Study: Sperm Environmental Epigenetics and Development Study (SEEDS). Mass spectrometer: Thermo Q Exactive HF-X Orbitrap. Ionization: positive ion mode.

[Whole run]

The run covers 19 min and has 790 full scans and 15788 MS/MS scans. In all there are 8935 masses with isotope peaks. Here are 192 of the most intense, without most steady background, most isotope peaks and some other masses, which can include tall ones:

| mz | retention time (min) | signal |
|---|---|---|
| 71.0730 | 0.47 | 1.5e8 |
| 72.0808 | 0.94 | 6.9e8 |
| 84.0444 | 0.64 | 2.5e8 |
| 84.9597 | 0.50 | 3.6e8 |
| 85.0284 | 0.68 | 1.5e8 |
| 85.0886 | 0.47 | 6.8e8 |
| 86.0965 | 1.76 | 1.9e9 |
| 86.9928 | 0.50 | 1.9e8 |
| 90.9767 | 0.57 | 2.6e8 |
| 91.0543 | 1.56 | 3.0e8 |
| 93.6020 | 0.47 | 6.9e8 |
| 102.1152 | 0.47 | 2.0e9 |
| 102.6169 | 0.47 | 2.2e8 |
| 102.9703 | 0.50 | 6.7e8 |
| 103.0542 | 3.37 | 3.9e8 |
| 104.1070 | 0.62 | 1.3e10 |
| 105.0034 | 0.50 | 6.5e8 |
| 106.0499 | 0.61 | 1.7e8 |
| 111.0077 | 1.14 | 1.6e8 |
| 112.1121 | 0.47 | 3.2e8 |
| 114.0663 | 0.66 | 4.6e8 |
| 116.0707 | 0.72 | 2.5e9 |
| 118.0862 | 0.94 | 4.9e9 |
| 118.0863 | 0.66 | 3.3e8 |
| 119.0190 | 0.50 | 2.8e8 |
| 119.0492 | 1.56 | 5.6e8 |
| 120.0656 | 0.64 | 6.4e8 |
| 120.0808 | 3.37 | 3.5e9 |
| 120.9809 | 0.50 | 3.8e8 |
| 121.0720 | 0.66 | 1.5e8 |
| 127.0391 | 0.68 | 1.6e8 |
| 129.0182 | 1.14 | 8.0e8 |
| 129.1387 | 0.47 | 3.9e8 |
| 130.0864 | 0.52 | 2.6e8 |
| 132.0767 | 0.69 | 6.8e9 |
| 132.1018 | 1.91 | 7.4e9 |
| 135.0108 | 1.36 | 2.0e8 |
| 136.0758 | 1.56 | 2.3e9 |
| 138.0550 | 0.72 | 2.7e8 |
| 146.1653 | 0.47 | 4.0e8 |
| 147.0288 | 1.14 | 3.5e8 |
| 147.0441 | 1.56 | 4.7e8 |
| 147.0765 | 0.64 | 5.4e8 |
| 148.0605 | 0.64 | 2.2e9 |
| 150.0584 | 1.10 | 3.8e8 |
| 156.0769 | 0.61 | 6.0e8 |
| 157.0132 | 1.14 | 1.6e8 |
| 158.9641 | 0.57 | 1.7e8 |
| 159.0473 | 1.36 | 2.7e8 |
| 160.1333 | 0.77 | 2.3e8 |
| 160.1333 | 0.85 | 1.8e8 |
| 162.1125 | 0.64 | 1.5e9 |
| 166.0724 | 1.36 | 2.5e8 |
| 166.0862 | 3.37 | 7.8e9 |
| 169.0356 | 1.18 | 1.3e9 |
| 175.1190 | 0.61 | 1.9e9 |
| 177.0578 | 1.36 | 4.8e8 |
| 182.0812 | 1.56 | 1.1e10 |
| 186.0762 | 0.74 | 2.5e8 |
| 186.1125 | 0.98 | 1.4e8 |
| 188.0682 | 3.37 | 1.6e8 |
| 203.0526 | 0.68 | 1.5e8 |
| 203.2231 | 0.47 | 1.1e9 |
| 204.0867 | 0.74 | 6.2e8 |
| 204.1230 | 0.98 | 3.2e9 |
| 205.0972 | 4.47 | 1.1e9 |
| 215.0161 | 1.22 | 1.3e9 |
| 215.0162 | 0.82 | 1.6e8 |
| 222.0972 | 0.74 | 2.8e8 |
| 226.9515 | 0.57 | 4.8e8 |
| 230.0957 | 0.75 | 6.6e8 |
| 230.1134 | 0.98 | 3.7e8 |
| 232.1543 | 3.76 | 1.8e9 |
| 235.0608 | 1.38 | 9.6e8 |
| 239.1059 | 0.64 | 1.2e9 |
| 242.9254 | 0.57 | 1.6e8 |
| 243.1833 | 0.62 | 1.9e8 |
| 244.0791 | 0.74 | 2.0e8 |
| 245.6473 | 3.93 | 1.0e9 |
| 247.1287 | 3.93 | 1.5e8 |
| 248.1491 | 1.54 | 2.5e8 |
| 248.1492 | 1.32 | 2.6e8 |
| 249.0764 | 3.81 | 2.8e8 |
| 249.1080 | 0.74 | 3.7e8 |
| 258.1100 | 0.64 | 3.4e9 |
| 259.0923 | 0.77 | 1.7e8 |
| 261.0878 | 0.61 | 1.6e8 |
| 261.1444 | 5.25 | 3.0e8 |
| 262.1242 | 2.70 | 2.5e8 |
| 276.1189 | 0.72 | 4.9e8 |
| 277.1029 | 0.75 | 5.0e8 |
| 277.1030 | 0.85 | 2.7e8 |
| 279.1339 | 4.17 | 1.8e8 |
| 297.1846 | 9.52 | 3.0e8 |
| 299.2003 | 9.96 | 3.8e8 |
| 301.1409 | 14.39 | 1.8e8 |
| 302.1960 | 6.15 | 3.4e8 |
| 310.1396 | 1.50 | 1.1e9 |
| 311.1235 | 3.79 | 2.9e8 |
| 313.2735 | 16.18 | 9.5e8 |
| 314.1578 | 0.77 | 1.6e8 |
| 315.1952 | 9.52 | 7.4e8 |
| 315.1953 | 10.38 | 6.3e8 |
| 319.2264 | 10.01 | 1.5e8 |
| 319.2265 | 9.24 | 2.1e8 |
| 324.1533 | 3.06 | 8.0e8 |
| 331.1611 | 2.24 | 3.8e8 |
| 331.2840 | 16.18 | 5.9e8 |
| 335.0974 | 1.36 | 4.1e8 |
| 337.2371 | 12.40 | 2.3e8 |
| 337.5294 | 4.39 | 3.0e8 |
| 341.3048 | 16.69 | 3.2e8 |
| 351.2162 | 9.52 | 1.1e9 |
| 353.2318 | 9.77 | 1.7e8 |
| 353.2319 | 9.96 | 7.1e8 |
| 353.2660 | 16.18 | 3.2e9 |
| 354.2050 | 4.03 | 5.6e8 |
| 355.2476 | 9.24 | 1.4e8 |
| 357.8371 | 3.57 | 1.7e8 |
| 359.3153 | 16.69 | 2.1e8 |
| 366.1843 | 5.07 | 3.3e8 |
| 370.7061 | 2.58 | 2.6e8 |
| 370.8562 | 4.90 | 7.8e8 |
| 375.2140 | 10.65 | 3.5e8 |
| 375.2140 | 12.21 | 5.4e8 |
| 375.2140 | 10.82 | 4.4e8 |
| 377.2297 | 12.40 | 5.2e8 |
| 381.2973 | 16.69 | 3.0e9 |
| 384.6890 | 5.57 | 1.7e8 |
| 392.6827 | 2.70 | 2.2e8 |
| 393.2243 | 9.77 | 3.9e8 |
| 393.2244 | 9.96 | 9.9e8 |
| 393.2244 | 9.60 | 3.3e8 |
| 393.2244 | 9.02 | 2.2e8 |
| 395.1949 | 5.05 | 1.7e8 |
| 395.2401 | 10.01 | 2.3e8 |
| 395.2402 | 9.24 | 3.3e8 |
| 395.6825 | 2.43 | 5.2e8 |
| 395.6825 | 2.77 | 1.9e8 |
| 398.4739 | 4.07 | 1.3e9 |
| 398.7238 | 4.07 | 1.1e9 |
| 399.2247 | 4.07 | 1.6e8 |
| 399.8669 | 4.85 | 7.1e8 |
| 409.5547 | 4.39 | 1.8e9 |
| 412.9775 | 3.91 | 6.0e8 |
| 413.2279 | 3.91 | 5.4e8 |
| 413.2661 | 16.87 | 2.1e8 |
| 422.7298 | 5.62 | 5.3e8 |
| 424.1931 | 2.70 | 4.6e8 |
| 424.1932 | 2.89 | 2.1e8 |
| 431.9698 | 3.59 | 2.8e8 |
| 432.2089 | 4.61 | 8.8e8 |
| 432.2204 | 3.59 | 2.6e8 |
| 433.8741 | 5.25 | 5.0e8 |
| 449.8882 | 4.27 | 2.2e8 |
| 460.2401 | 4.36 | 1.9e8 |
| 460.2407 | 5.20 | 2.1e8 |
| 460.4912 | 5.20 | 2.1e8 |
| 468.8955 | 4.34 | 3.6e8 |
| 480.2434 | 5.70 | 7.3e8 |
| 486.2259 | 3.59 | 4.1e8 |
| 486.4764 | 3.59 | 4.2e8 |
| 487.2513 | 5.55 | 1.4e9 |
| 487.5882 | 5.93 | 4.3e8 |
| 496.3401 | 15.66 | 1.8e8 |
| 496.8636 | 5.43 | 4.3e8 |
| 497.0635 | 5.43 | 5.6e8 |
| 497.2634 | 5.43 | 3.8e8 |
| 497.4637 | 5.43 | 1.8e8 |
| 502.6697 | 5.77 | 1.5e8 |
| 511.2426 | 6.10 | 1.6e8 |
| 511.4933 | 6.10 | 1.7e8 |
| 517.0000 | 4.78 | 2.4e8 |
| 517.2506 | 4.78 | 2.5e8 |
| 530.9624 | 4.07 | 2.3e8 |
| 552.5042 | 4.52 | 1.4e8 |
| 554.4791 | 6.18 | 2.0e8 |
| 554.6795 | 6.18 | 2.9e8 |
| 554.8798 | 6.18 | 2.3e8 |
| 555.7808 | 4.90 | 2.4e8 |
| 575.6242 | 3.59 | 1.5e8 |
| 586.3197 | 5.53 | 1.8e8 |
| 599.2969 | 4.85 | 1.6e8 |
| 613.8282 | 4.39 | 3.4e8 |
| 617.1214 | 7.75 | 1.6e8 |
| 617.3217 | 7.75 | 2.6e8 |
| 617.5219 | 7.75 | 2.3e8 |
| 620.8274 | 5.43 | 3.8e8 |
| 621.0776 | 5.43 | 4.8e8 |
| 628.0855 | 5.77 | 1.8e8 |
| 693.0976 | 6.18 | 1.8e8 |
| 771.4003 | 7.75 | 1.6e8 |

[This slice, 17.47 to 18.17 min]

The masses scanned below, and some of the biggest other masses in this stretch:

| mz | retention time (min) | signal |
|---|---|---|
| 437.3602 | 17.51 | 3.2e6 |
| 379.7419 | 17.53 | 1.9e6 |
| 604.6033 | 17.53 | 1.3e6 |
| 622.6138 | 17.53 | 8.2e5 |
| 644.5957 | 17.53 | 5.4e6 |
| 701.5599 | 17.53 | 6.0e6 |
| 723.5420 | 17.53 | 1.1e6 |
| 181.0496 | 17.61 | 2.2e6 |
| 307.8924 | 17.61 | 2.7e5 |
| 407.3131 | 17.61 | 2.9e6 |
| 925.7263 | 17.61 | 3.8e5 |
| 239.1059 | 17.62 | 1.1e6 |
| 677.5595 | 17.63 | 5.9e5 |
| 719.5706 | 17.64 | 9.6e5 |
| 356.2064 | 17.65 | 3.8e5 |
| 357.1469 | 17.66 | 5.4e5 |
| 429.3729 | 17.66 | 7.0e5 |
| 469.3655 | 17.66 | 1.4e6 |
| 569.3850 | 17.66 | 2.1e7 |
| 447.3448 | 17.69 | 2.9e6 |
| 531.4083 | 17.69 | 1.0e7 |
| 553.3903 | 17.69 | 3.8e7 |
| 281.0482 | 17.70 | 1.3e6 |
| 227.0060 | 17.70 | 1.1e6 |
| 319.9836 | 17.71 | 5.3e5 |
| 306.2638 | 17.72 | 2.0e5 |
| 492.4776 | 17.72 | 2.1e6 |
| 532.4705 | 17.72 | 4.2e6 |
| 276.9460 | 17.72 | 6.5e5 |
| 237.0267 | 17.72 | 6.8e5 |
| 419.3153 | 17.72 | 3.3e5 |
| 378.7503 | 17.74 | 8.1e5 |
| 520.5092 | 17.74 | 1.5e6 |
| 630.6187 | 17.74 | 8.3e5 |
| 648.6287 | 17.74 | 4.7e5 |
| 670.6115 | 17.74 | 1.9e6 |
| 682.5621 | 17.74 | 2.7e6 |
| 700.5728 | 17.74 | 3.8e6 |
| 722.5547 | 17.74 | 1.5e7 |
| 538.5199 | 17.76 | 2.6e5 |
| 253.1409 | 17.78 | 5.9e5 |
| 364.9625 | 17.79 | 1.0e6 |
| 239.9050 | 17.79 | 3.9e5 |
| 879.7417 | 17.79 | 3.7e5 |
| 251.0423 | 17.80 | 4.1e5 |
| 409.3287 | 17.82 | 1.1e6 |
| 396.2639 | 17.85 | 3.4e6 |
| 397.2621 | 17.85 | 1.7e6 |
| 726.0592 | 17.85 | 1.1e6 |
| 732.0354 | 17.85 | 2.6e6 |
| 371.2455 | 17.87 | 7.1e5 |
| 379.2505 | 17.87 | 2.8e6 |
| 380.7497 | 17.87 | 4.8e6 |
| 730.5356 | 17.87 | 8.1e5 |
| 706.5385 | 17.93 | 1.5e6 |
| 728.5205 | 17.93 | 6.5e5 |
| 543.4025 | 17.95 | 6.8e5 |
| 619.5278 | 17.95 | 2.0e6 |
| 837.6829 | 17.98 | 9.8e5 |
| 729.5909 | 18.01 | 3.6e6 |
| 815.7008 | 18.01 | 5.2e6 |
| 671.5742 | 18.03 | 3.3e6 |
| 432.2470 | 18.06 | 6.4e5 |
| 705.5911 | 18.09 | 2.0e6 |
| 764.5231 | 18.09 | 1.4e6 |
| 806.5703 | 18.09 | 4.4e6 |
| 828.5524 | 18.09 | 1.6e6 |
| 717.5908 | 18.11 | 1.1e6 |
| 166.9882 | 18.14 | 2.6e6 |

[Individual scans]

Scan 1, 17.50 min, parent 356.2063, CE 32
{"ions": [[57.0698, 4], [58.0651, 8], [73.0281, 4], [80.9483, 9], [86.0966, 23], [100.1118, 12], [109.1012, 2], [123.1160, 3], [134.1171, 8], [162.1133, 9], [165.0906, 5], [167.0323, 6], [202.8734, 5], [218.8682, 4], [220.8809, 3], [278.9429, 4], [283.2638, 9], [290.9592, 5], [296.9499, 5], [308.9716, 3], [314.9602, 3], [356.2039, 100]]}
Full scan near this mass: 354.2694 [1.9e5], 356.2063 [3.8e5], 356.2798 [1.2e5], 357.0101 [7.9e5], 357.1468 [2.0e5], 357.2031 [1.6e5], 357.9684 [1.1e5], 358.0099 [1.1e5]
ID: Fragments with one fitting formula: 134.1171 C6H16NO2+, 109.1012 C8H13+, 100.1118 C6H14N+, 86.0966 C5H12N+, 73.0281 C3H5O2+, 58.0651 C3H8N+, 57.0698 C4H9+. Commonly read as 86.0966 (leucine or isoleucine immonium), though other structures fit.

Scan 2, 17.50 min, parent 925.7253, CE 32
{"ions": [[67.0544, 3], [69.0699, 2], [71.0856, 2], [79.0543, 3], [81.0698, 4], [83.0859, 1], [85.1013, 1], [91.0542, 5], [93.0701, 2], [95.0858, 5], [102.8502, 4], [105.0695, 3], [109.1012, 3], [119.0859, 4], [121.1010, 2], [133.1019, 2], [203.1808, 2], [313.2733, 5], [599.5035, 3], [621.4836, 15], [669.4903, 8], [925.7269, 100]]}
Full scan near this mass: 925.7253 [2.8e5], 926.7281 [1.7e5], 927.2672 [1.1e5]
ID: C59H98NaO6+; most likely C59H98O6 as [M+Na]+. No structure assigned. Estimated probability 0.89. Class: Glycerolipids.
Peak assignments: 67.0544 = C5H7+ | 69.0699 = C5H9+ | 71.0856 = C5H11+ | 79.0543 = C6H7+ | 81.0698 = C6H9+ | 83.0859 = C6H11+ | 85.1013 = C6H13+ | 91.0542 = C7H7+ | 93.0701 = C7H9+ | 95.0858 = C7H11+ | 105.0695 = C8H9+ | 109.1012 = C8H13+ | 119.0859 = C9H11+ | 121.1010 = C9H13+ | 133.1019 = C10H13+ | 313.2733 = C19H37O3+ | 621.4836 = C39H66NaO4+ | 925.7269 = precursor

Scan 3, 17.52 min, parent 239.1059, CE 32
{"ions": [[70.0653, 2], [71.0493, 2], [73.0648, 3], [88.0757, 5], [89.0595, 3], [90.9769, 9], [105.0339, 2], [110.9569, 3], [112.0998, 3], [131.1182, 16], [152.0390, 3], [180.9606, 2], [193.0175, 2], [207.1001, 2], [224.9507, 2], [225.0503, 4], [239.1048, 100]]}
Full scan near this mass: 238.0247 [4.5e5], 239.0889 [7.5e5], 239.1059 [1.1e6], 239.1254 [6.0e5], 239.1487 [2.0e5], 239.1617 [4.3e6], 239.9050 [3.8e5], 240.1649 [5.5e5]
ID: Tentatively 4-(2-Hydroxyethyl)-1-piperazineethanesulfonic acid, O=S(=O)(O)CCN1CCN(CCO)CC1 (C8H18N2O4S, [M+H]+). This spectrum alone may not be enough to confirm it. Estimated probability 0.67. The spectrum may be mixed.
Peak assignments: 70.0653 = C4H8N+ (C4H11NO4S lost) | 71.0493 = C4H7O+ (C4H12N2O3S lost) | 73.0648 = C4H9O+ (C4H10N2O3S lost) | 88.0757 = C4H10NO+ (C4H9NO3S lost) | 89.0595 = C4H9O2+ (C4H10N2O2S lost) | 105.0339 = C7H5O+ | 131.1182 = C6H15N2O+ (C2H4O3S lost) | 239.1048 = precursor
Ranked candidates for C8H18N2O4S [M+H]+: 4-(2-Hydroxyethyl)-1-piperazineethanesulfonic acid, O=S(=O)(O)CCN1CCN(CCO)CC1, p=67% | not listed, p=33%

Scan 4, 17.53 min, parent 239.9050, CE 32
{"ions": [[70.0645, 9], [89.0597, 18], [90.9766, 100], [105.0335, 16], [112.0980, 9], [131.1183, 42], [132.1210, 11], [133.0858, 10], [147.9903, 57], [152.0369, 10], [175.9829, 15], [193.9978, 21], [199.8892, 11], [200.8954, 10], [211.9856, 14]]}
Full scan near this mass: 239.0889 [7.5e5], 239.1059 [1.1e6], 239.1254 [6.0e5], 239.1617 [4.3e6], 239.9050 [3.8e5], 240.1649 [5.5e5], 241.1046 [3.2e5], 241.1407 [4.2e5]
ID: No annotation. The spectrum may be mixed.

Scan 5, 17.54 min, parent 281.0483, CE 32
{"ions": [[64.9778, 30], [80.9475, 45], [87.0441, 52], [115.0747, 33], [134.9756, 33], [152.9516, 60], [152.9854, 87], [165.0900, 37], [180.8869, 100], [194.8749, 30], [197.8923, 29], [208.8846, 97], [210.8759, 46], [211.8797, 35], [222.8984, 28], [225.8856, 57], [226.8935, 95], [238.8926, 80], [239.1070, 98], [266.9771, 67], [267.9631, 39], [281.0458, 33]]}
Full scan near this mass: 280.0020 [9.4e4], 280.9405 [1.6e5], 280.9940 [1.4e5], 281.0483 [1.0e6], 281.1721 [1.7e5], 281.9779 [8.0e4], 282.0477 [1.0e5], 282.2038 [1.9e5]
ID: Likely inorganic or metal-containing ion. Estimated probability 0.80.

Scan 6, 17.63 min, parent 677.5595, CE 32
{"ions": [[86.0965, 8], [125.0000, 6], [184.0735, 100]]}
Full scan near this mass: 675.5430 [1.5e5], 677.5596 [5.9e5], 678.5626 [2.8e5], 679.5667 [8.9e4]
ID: C37H78N2O6P+; most likely C37H77N2O6P as [M+H]+. No structure assigned. Estimated probability 0.93.
Peak assignments: 86.0965 = C5H12N+ | 125.0000 = C2H6O4P+ | 184.0735 = C5H15NO4P+

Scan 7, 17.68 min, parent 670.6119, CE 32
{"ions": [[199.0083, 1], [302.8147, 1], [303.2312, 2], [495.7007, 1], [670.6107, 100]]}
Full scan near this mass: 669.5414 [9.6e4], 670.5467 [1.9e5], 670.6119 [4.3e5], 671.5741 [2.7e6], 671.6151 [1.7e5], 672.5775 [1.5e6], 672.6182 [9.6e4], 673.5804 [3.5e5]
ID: [M+Na]+ of Cer 42:2;O2, C42H81NO3. This ion alone may not settle the call. Estimated probability 0.93.
Peak assignments: 303.2312 = C20H31O2+ | 670.6107 = precursor

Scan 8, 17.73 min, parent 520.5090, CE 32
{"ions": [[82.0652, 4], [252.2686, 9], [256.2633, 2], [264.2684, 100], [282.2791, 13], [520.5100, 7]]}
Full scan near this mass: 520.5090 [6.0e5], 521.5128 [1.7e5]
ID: Composition C34H66NO2+; not identified further. Estimated probability 1.00. Class: Sphingolipids.
Peak assignments: 82.0652 = C5H8N+ | 252.2686 = C17H34N+ | 264.2684 = C18H34N+ | 282.2791 = C18H36NO+ | 520.5100 = precursor

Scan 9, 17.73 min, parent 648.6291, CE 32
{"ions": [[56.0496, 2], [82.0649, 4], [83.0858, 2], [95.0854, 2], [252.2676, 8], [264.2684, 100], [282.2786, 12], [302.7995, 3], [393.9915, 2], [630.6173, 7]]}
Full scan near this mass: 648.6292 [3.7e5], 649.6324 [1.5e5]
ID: Comes out with scan 7, and together they fit one molecule, C42H81NO3, as [M+Na]+ there and [M+H]+ here. [M+H]+ of Cer 18:1;O2/24:1, C42H81NO3 (rule-based lipid annotation).
Peak assignments: 82.0649 = C5H8N+ | 264.2684 = C18H34N+ | 282.2786 = C18H36NO+ | 630.6173 = C42H80NO2+ (H2O lost)

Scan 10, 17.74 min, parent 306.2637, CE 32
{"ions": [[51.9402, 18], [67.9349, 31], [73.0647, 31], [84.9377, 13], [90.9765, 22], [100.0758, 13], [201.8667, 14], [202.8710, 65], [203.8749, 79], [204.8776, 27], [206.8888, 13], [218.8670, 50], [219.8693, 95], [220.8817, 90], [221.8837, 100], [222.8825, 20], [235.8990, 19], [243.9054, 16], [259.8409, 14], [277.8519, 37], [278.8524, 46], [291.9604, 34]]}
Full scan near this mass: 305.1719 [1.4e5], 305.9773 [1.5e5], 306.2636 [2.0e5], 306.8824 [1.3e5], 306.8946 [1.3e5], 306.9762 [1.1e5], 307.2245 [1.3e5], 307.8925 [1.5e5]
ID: Fragments with one fitting formula: 100.0758 C5H10NO+, 73.0647 C4H9O+. The spectrum may be mixed.

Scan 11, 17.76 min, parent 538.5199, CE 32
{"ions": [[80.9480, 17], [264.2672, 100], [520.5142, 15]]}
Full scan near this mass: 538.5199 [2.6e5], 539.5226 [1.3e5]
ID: Composition C34H68NO3+; not identified further.

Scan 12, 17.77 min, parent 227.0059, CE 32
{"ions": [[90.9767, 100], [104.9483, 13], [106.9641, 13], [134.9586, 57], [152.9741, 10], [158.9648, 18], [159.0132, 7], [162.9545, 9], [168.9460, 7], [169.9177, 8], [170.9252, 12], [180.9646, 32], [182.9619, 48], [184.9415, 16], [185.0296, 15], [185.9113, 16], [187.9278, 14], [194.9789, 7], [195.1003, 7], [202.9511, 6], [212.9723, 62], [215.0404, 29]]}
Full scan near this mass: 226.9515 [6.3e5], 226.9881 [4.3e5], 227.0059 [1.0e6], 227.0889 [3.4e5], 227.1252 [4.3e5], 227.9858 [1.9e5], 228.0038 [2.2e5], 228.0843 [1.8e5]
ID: Likely inorganic or metal-containing ion. Estimated probability 0.80. The spectrum may be mixed.

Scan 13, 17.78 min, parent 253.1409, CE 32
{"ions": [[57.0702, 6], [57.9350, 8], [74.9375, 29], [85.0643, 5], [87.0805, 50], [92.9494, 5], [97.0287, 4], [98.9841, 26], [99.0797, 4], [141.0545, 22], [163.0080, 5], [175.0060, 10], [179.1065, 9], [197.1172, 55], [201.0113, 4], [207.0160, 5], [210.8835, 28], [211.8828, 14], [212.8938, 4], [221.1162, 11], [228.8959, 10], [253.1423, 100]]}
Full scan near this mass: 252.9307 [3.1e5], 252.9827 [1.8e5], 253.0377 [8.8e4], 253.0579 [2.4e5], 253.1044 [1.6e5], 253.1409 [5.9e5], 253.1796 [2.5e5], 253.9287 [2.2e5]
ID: Ion formula probably C12H22NaO4+. This spectrum alone may not be enough to confirm it. Estimated probability 0.70. The spectrum may be mixed.
Peak assignments: 57.0702 = C4H9+ (C8H13NaO4 lost) | 85.0643 = C5H9O+ (C7H13NaO3 lost) | 87.0805 = C5H11O+ (C7H11NaO3 lost) | 97.0287 = C5H5O2+ | 99.0797 = C6H11O+ (C6H11NaO3 lost) | 141.0545 = C7H9O3+ | 179.1065 = C11H15O2+ | 197.1172 = C11H17O3+ | 253.1423 = precursor

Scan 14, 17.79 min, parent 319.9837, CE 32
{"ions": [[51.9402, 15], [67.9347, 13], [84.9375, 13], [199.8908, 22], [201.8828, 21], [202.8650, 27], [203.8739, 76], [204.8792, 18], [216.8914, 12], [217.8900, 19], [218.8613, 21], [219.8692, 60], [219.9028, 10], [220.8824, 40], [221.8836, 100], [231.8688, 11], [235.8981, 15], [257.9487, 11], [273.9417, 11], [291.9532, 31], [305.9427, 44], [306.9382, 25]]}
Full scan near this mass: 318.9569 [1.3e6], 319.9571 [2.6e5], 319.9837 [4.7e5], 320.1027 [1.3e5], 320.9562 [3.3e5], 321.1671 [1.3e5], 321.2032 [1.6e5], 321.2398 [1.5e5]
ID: Likely inorganic or metal-containing ion. Estimated probability 0.80. The spectrum may be mixed.

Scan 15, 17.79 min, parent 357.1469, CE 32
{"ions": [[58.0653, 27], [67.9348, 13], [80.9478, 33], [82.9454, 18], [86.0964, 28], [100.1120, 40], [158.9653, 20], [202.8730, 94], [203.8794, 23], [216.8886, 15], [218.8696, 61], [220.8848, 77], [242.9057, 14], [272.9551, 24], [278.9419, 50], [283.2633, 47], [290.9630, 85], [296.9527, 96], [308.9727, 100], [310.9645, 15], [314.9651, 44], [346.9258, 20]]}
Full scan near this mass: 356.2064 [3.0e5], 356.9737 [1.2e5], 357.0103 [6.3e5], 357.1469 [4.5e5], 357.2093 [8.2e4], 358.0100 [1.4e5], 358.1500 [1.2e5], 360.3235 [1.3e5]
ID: Fragments with one fitting formula: 100.1120 C6H14N+, 86.0964 C5H12N+, 58.0653 C3H8N+. Commonly read as 86.0964 (leucine or isoleucine immonium), though other structures fit. The spectrum may be mixed.

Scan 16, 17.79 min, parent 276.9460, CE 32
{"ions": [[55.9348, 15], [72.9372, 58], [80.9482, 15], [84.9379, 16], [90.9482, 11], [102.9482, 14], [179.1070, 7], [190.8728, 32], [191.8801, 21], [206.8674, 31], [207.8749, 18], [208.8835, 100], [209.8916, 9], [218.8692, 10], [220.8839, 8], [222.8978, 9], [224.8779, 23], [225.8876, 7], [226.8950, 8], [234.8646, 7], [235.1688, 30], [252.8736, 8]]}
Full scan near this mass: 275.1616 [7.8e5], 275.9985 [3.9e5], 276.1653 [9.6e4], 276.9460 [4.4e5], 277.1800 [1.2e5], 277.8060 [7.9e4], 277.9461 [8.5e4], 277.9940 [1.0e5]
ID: Likely inorganic or metal-containing ion. Estimated probability 0.80.

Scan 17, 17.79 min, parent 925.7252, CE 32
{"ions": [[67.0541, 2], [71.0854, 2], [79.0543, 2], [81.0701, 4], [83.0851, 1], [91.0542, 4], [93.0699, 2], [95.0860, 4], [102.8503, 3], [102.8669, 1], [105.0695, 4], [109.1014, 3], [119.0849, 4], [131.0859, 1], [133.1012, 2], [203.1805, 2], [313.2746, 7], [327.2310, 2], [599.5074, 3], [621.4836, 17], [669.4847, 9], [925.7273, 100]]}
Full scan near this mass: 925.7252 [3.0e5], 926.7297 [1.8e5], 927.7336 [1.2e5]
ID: C59H98NaO6+; most likely C59H98O6 as [M+Na]+. No structure assigned. Estimated probability 0.88. Class: Glycerolipids.
Peak assignments: 67.0541 = C5H7+ | 71.0854 = C5H11+ | 79.0543 = C6H7+ | 81.0701 = C6H9+ | 83.0851 = C6H11+ | 91.0542 = C7H7+ | 93.0699 = C7H9+ | 95.0860 = C7H11+ | 105.0695 = C8H9+ | 109.1014 = C8H13+ | 119.0849 = C9H11+ | 131.0859 = C10H11+ | 133.1012 = C10H13+ | 203.1805 = C15H23+ | 313.2746 = C19H37O3+ | 327.2310 = C22H31O2+ | 621.4836 = C39H66NaO4+ | 669.4847 = C43H66NaO4+ | 925.7273 = precursor

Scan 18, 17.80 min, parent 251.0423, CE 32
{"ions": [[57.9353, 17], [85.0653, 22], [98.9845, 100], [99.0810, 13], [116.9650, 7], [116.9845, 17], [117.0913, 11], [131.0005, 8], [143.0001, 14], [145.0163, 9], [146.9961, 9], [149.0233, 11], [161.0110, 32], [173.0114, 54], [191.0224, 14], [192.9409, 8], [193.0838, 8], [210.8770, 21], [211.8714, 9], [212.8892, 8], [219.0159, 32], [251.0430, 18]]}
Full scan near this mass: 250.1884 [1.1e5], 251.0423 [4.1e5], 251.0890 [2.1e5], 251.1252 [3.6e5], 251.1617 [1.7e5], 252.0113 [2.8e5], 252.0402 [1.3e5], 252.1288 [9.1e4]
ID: Mass differences fit CH4O to 219.0159. Fragments with one fitting formula: 99.0810 C6H11O+, 85.0653 C5H9O+. The spectrum may be mixed.

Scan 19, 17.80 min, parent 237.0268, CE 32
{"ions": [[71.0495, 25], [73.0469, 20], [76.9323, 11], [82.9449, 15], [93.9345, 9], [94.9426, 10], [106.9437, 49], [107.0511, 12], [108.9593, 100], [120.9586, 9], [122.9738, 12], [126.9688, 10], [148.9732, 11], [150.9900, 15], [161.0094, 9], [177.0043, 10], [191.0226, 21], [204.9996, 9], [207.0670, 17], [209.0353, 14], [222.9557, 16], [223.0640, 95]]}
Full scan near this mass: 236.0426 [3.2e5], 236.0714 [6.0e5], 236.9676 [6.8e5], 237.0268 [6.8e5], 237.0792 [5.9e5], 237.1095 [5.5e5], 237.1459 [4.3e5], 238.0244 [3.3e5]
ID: Fragments with one fitting formula: 71.0495 C4H7O+. The spectrum may be mixed.

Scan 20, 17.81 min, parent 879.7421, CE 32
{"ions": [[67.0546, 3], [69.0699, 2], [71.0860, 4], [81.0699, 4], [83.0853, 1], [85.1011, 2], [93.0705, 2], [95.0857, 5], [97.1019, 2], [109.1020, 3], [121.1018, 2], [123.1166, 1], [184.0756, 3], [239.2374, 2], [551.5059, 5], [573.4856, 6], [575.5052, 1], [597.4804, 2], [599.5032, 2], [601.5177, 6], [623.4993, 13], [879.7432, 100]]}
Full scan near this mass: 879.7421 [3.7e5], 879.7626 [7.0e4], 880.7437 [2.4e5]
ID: C55H100NaO6+; most likely C55H100O6 as [M+Na]+. No structure assigned. Estimated probability 0.95.
Peak assignments: 67.0546 = C5H7+ | 69.0699 = C5H9+ | 71.0860 = C5H11+ | 81.0699 = C6H9+ | 83.0853 = C6H11+ | 85.1011 = C6H13+ | 93.0705 = C7H9+ | 95.0857 = C7H11+ | 97.1019 = C7H13+ | 109.1020 = C8H13+ | 121.1018 = C9H13+ | 123.1166 = C9H15+ | 239.2374 = C16H31O+ | 551.5059 = C35H67O4+ | 573.4856 = C35H66NaO4+ | 575.5052 = C37H67O4+ | 623.4993 = C39H68NaO4+ | 879.7432 = precursor

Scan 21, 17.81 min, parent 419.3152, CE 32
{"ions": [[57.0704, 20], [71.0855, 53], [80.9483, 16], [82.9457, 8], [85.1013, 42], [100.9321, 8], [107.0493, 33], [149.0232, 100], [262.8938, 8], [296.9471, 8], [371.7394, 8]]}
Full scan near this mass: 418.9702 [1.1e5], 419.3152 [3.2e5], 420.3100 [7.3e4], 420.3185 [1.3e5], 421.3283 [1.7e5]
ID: Formula candidates: C26H43O4+ 0.87. Top candidate: [M+H]+ of C26H42O4. If C26H43O4+: assigned product ions: 149.0232 C8H5O3+, 107.0493 C7H7O+, 85.1013 C6H13+, 71.0855 C5H11+, 57.0704 C4H9+.

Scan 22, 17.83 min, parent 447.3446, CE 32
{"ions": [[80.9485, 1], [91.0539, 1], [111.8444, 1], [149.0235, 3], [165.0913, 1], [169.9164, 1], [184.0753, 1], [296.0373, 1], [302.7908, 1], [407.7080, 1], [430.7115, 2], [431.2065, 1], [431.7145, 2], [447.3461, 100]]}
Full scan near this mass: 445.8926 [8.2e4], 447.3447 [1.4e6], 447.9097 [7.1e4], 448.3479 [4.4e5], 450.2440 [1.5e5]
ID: Fragments with one fitting formula: 165.0913 C10H13O2+, 91.0539 C7H7+. Commonly read as 91.0539 (benzyl or tropylium), though other structures fit.

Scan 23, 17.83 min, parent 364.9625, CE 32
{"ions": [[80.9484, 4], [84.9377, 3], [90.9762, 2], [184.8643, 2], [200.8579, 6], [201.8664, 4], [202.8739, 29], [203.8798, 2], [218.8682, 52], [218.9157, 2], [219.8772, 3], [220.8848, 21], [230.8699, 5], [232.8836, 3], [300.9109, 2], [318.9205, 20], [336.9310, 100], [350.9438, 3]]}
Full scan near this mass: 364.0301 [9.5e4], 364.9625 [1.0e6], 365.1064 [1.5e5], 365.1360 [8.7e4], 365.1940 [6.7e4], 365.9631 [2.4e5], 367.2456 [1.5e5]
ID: Likely inorganic or metal-containing ion. Estimated probability 0.80.

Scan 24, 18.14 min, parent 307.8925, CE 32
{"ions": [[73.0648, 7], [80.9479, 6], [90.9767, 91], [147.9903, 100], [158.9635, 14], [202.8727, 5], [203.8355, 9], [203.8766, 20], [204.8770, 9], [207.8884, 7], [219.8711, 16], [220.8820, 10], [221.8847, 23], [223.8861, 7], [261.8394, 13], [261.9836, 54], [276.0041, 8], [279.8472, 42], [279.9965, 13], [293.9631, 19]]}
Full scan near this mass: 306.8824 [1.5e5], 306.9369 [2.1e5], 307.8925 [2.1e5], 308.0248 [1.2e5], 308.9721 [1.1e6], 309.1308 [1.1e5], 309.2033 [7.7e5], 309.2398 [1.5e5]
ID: Likely inorganic or metal-containing ion. Estimated probability 0.80. The spectrum may be mixed.

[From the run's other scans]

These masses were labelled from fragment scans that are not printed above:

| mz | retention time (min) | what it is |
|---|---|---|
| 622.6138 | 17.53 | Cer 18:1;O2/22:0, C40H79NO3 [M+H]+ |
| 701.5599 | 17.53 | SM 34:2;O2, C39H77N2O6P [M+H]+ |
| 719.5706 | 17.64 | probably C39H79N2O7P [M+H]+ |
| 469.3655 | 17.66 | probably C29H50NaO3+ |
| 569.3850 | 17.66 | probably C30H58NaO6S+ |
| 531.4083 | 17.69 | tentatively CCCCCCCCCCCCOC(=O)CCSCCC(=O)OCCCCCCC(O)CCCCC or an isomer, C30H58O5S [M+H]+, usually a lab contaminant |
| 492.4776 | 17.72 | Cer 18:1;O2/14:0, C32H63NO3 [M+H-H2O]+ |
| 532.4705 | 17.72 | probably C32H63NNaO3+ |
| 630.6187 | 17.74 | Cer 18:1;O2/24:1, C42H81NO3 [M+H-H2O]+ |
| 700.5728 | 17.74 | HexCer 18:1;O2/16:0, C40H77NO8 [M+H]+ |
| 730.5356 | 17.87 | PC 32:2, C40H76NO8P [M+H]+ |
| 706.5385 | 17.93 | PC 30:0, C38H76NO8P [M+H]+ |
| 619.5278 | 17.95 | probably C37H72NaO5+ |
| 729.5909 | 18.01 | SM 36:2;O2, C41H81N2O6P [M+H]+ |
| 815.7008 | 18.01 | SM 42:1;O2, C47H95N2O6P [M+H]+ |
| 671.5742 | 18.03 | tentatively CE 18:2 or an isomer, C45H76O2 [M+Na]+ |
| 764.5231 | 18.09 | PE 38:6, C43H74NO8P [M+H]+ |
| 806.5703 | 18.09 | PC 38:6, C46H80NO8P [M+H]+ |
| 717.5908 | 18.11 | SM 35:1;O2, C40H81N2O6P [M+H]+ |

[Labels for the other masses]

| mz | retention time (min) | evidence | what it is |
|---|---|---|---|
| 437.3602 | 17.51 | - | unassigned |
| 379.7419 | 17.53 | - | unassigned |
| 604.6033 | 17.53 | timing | probably [M+H-H2O]+ of the molecule that gives 622.6138 (Cer 18:1;O2/22:0) |
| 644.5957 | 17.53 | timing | probably [M+Na]+ of the molecule that gives 622.6138 (Cer 18:1;O2/22:0) |
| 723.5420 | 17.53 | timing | probably [M+Na]+ of the molecule that gives 701.5599 (SM 34:2;O2) |
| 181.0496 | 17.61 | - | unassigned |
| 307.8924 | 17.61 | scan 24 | probably an inorganic or metal-containing ion |
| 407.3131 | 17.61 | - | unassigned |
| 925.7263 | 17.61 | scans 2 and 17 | probably C59H98O6 [M+Na]+ |
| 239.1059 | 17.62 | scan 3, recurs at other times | tentatively 4-(2-Hydroxyethyl)-1-piperazineethanesulfonic acid, C8H18N2O4S [M+H]+ (the spectrum may be mixed), usually a lab contaminant (perhaps background, or a peak's tail) |
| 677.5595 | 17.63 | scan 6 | probably C37H77N2O6P [M+H]+ |
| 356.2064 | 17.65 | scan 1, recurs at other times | unassigned (perhaps background, or a peak's tail) |
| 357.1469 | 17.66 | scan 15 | unassigned |
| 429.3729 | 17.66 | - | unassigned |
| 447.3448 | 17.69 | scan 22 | unassigned |
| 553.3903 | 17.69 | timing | probably [M+Na]+ of the molecule that gives 531.4083 (tentatively CCCCCCCCCCCCOC(=O)CCSCCC(=O)OCCCCCCC(O)CCCCC or an isomer), usually a lab contaminant |
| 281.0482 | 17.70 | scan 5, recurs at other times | probably an inorganic or metal-containing ion (perhaps background, or a peak's tail) |
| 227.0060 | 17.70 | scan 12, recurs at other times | probably an inorganic or metal-containing ion (perhaps background, or a peak's tail) |
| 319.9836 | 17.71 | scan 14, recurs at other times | probably an inorganic or metal-containing ion (perhaps background, or a peak's tail) |
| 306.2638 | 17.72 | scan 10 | unassigned |
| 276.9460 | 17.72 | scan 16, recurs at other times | probably an inorganic or metal-containing ion (perhaps background, or a peak's tail) |
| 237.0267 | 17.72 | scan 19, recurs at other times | unassigned (perhaps background, or a peak's tail) |
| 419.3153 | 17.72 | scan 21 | unassigned |
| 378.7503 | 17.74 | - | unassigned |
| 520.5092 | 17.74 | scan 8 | C34H66NO2+ |
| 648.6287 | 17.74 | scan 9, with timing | probably [M+H]+ of the molecule that gives 670.6115 (likely Cer 42:2;O2) |
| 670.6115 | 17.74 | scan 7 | likely Cer 42:2;O2, C42H81NO3 [M+Na]+ |
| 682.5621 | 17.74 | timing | probably [M+H-H2O]+ of the molecule that gives 700.5728 (HexCer 18:1;O2/16:0) |
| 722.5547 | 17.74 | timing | probably [M+Na]+ of the molecule that gives 700.5728 (HexCer 18:1;O2/16:0) |
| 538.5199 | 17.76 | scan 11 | probably C34H68NO3+ |
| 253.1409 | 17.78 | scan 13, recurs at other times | tentatively C12H22NaO4+ (the spectrum may be mixed) (perhaps background, or a peak's tail) |
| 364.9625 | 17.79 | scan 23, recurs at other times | probably an inorganic or metal-containing ion (perhaps background, or a peak's tail) |
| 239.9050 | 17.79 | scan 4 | unassigned |
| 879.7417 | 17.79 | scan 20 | probably C55H100O6 [M+Na]+ |
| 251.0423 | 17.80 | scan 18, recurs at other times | unassigned (perhaps background, or a peak's tail) |
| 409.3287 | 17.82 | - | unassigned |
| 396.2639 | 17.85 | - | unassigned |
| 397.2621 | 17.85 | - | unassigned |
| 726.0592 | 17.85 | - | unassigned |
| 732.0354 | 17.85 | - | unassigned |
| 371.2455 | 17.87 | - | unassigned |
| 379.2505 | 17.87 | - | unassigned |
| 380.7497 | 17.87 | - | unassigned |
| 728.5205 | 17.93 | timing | probably [M+Na]+ of the molecule that gives 706.5385 (PC 30:0) |
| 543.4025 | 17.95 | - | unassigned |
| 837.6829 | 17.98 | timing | probably [M+Na]+ of the molecule that gives 815.7008 (SM 42:1;O2) |
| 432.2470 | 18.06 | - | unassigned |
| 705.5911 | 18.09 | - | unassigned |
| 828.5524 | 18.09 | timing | probably [M+Na]+ of the molecule that gives 806.5703 (PC 38:6) |
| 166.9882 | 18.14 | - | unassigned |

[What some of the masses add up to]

- At 17.53 min, 2 masses probably come from one molecule, SM 34:2;O2 (C39H77N2O6P): 701.5599 [M+H]+ and 723.5420 [M+Na]+.
- At 17.53 min, 3 masses probably come from one molecule, Cer 18:1;O2/22:0 (C40H79NO3): 622.6138 [M+H]+, 644.5957 [M+Na]+ and 604.6033 [M+H-H2O]+.
- At 17.69 min, 2 masses probably come from one molecule, tentatively CCCCCCCCCCCCOC(=O)CCSCCC(=O)OCCCCCCC(O)CCCCC or an isomer (C30H58O5S), usually a lab contaminant: 531.4083 [M+H]+ and 553.3903 [M+Na]+.
- At 17.74 min, 2 masses probably come from one molecule, likely Cer 42:2;O2 (C42H81NO3): 670.6115 [M+Na]+ and 648.6287 [M+H]+.
- At 17.74 min, 3 masses probably come from one molecule, HexCer 18:1;O2/16:0 (C40H77NO8): 700.5728 [M+H]+, 722.5547 [M+Na]+ and 682.5621 [M+H-H2O]+.
- At 17.93 min, 2 masses probably come from one molecule, PC 30:0 (C38H76NO8P): 706.5385 [M+H]+ and 728.5205 [M+Na]+.
- At 18.01 min, 2 masses probably come from one molecule, SM 42:1;O2 (C47H95N2O6P): 815.7008 [M+H]+ and 837.6829 [M+Na]+.
- At 18.09 min, 2 masses probably come from one molecule, PC 38:6 (C46H80NO8P): 806.5703 [M+H]+ and 828.5524 [M+Na]+.